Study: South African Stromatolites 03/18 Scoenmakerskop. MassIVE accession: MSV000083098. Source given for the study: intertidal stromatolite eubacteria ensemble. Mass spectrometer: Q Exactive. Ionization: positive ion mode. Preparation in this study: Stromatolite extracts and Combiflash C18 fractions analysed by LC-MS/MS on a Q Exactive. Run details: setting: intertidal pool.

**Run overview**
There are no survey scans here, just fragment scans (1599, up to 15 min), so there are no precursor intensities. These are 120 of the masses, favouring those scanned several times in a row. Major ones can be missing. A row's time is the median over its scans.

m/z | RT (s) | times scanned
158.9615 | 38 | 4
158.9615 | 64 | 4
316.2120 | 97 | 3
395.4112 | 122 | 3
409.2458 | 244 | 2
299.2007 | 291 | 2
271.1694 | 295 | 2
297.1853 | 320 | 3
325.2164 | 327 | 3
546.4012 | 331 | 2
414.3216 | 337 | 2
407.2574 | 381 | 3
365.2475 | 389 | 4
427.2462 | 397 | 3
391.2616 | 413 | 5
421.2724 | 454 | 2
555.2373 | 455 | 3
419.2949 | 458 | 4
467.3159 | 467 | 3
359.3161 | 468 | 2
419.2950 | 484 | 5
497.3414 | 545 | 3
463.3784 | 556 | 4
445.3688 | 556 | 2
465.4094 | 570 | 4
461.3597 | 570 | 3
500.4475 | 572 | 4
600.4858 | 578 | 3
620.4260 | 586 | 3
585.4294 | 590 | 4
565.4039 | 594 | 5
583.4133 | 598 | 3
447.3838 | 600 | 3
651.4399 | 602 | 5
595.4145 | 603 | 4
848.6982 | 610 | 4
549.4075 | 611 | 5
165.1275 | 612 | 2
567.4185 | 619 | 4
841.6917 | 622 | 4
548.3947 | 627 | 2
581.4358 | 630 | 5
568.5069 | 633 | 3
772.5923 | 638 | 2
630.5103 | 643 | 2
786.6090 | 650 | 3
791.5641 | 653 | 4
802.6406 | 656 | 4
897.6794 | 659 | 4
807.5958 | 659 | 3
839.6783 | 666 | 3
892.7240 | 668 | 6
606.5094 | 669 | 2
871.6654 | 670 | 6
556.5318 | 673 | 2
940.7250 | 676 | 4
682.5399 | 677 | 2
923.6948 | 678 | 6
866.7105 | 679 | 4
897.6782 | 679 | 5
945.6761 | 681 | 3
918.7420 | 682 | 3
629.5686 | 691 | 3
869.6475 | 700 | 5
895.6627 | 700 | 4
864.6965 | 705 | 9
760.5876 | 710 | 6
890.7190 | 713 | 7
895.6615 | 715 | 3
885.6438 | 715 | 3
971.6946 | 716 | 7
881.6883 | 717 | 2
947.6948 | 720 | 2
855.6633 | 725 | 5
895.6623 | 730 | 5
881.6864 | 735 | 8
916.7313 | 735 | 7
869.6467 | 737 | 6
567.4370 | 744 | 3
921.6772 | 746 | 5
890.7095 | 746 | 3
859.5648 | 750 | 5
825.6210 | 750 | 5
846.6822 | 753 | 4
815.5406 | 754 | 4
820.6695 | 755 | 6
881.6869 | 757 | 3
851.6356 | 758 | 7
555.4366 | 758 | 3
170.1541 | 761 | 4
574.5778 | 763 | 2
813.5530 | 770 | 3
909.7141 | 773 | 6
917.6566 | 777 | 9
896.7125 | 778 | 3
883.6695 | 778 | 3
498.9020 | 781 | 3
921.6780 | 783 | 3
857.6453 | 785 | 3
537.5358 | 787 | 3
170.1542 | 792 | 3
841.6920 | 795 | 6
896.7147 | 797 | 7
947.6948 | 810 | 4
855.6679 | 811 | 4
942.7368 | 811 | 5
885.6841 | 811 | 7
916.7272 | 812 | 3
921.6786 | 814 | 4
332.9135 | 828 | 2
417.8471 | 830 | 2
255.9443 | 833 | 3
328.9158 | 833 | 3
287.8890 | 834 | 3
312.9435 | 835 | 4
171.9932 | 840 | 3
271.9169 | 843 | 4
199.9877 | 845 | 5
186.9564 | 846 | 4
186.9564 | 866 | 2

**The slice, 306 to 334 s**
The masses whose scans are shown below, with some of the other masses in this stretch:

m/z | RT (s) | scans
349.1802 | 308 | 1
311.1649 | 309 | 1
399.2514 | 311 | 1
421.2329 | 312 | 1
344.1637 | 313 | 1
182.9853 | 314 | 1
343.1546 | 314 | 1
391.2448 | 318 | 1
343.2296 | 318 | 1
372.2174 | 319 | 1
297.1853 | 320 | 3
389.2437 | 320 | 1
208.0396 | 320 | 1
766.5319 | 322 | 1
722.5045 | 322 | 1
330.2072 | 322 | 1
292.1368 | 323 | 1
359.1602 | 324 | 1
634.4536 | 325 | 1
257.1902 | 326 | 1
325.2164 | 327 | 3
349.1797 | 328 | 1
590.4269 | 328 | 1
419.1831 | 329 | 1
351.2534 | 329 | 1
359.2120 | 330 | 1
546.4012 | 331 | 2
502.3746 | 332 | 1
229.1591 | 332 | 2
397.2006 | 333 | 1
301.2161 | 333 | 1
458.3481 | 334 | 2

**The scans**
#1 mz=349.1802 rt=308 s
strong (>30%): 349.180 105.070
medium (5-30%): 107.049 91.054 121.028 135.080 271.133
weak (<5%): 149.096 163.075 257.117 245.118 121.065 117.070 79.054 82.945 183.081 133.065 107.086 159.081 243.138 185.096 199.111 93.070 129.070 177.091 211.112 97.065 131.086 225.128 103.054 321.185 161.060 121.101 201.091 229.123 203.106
Assigned product ions: 107.049 C7H7O+, 105.070 C8H9+, 91.054 C7H7+. Ion formula C23H25O3+; adduct and structure open. Confidence 0.98.

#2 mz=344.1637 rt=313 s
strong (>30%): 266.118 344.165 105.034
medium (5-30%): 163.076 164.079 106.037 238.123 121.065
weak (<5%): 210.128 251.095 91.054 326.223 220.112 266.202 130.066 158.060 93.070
Fragments with one fitting formula: 121.065 C8H9O+. Ranked ion formulas (unconfirmed): C15H26N3O4S+ 0.31.

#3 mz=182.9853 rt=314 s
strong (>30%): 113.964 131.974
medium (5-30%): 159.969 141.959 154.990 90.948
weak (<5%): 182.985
Reads as inorganic or metal-containing ion. Confidence 0.80.

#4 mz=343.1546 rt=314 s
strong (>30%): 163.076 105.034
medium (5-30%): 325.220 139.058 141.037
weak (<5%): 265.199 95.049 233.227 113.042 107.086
Assigned ions: 163.076 C10H11O2+, 105.034 C7H5O+. [M+H]+ of C20H22O5; best candidate, uncertain: Di(propylene glycol) dibenzoate, CC(COCC(C)OC(=O)c1ccccc1)OC(=O)c1ccccc1. Confidence 0.51. Likely class: Benzene and substituted derivatives.
Ranked candidates for C20H22O5 [M+H]+: Di(propylene glycol) dibenzoate, CC(COCC(C)OC(=O)c1ccccc1)OC(=O)c1ccccc1 (51%) | 2-(2-benzoyloxypropoxy)propyl benzoate, CC(COC(=O)c1ccccc1)OCC(C)OC(=O)c1ccccc1 (22%) | 3-(3-benzoyloxypropoxy)propyl benzoate, O=C(OCCCOCCCOC(=O)c1ccccc1)c1ccccc1 (12%) | 2-(1-benzoyloxypropan-2-yloxy)propyl benzoate, CC(COC(=O)c1ccccc1)OC(C)COC(=O)c1ccccc1 (6%) | something else (9%)

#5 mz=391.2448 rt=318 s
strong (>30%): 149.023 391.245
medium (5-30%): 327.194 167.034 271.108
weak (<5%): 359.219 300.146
Assigned ions: 167.034 C8H7O4+, 149.023 C8H5O3+. Best ion formula, uncertain: C21H36NaO5+. Confidence 0.68.

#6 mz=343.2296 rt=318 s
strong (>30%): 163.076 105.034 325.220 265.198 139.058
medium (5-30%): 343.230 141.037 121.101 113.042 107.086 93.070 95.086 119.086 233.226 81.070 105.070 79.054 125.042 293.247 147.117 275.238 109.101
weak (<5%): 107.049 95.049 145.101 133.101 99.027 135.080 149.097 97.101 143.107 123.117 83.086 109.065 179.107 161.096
Precursor loses H2O to 325.220. Fragments with one fitting formula: 119.086 C9H11+, 107.086 C8H11+, 95.086 C7H11+, 93.070 C7H9+, 81.070 C6H9+. Ranked ion formulas (unconfirmed): C19H35O3S+ 0.45.

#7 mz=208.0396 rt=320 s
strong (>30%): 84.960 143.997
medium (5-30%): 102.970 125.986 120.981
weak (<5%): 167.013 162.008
Reads as calcium adduct ion (CaC7H10N3O2+). Confidence 0.80.

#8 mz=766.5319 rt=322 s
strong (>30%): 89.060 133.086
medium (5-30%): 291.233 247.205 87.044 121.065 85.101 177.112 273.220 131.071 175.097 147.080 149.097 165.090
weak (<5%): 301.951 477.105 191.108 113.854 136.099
Peaks explained: 291.233 C19H31O2+, 247.205 C17H27O+, 133.086 C6H13O3+, 89.060 C4H9O2+. Tentatively CCCCCCCCCc1ccc(OCCOCCOCCOCCOCCOCCOCCOCCOCCOCCOCCOCCO)cc1 or a related isomer (C39H72O13, [M+NH4]+). Confidence 0.52.
Ranked candidates for C39H72O13 [M+NH4]+: CCCCCCCCCc1ccc(OCCOCCOCCOCCOCCOCCOCCOCCOCCOCCOCCOCCO)cc1 (33%) | CCCCCCC(C)(C)c1ccc(OCCOCCOCCOCCOCCOCCOCCOCCOCCOCCOCCOCCO)cc1 (4%) | something else (63%)

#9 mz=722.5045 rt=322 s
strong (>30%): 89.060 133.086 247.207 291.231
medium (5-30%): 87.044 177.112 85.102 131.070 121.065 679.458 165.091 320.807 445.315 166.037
Fragment formulas: 177.112 C8H17O4+, 133.086 C6H13O3+, 131.070 C6H11O3+, 89.060 C4H9O2+, 87.044 C4H7O2+, 85.102 C6H13+. Tentatively CCCCCCCCCc1ccc(OCCOCCOCCOCCOCCOCCOCCOCCOCCOCCOCCO)cc1 or a related isomer (C37H68O12, [M+NH4]+). Confidence 0.52. Likely class: Phenol ethers.
Ranked candidates for C37H68O12 [M+NH4]+: CCCCCCCCCc1ccc(OCCOCCOCCOCCOCCOCCOCCOCCOCCOCCOCCO)cc1 (37%) | CCCCCCC(C)(C)c1ccc(OCCOCCOCCOCCOCCOCCOCCOCCOCCOCCOCCO)cc1 (11%) | CCC(C)CCC(CC)c1ccc(OCCOCCOCCOCCOCCOCCOCCOCCOCCOCCOCCO)cc1 (6%) | something else (46%)

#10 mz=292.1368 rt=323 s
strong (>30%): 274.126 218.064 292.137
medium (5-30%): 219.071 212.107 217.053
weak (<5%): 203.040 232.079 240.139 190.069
Assigned ions: 274.126 C16H20NOS+, 218.064 C12H12NOS+, 212.107 C14H14NO+. C16H22NO2S+; most likely C16H21NO2S as [M+H]+. No structure assigned. Confidence 0.95.

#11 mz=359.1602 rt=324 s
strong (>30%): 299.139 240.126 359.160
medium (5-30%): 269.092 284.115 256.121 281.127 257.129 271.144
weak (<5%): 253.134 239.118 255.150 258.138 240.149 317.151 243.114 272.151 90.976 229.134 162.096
Precursor loses C2H4O2 to 299.139. Assigned product ions: 299.139 C17H19N2O3+, 269.092 C15H13N2O3+, 257.129 C15H17N2O2+. C19H23N2O5+; most likely C19H22N2O5 as [M+H]+. No structure assigned. Confidence 0.79.

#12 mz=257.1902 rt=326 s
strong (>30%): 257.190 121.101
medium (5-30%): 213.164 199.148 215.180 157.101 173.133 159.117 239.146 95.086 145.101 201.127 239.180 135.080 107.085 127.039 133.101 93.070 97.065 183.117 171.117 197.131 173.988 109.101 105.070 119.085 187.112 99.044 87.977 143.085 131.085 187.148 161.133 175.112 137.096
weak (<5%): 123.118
Ion formula C18H25O+; adduct and structure open. Confidence 1.00. Likely class: Prenol lipids.

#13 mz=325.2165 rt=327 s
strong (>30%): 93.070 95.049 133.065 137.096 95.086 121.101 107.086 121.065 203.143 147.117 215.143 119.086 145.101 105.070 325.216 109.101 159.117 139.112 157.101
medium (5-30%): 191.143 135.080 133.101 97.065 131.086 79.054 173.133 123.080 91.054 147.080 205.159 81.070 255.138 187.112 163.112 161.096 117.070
Assigned product ions: 137.096 C9H13O+, 133.065 C9H9O+, 107.086 C8H11+, 95.086 C7H11+, 95.049 C6H7O+, 93.070 C7H9+. Ion formula C22H29O2+; adduct and structure open. Confidence 1.00.

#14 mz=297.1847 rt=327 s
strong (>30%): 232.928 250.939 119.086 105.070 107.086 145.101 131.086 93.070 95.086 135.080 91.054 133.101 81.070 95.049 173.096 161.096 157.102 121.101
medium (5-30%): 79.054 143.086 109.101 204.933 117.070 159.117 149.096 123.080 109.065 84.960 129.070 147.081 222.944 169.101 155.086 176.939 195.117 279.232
Ion formula C20H25O2+; adduct and structure open. Confidence 0.93.

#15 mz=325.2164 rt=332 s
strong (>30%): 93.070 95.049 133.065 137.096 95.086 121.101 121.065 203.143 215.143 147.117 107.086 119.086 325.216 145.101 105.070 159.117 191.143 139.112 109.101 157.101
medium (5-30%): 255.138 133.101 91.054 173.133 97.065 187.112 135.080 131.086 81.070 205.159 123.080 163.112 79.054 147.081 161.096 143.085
Assigned ions: 137.096 C9H13O+, 133.065 C9H9O+, 95.049 C6H7O+, 93.070 C7H9+. Ion formula C22H29O2+; adduct and structure open. Confidence 1.00.

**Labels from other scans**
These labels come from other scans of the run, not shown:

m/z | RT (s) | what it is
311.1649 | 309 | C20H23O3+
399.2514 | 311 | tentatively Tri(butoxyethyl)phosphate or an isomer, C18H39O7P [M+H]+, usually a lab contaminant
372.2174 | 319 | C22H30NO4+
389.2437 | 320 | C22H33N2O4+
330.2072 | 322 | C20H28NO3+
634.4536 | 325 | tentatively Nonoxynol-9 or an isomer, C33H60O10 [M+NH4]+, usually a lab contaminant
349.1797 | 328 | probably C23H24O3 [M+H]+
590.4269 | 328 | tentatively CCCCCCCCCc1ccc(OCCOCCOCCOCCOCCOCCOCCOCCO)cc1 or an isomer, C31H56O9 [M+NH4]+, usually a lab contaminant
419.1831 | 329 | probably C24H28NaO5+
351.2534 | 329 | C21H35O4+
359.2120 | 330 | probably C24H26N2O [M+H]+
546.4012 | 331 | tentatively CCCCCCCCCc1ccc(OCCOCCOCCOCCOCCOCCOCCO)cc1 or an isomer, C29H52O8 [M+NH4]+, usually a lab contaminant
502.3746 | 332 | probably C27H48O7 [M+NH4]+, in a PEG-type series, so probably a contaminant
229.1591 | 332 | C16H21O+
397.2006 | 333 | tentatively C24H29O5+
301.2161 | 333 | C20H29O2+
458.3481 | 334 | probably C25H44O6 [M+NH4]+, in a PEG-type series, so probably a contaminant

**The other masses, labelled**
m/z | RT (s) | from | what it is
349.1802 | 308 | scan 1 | C23H25O3+
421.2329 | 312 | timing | probably [M+Na]+ of the molecule that gives 399.2514 (tentatively Tri(butoxyethyl)phosphate or an isomer), usually a lab contaminant
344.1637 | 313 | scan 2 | unlabelled
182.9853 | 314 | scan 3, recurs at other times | probably an inorganic or metal-containing ion (perhaps background, or a peak's tail)
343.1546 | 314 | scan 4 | tentatively Di(propylene glycol) dibenzoate, C20H22O5 [M+H]+, usually a lab contaminant
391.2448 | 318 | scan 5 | tentatively C21H36NaO5+
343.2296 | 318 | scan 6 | unlabelled
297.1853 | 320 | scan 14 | C20H25O2+
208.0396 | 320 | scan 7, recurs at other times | probably a calcium adduct ion (perhaps background, or a peak's tail)
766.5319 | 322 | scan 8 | tentatively CCCCCCCCCc1ccc(OCCOCCOCCOCCOCCOCCOCCOCCOCCOCCOCCOCCO)cc1 or an isomer, C39H72O13 [M+NH4]+, usually a lab contaminant
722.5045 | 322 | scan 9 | tentatively CCCCCCCCCc1ccc(OCCOCCOCCOCCOCCOCCOCCOCCOCCOCCOCCO)cc1 or an isomer, C37H68O12 [M+NH4]+, usually a lab contaminant
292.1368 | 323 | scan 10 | probably C16H21NO2S [M+H]+
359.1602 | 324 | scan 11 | probably C19H22N2O5 [M+H]+
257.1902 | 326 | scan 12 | C18H25O+
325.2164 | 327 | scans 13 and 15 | C22H29O2+

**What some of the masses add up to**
- At 311 s, 2 masses probably come from one molecule, tentatively Tri(butoxyethyl)phosphate or an isomer (C18H39O7P), usually a lab contaminant: 399.2514 [M+H]+ and 421.2329 [M+Na]+.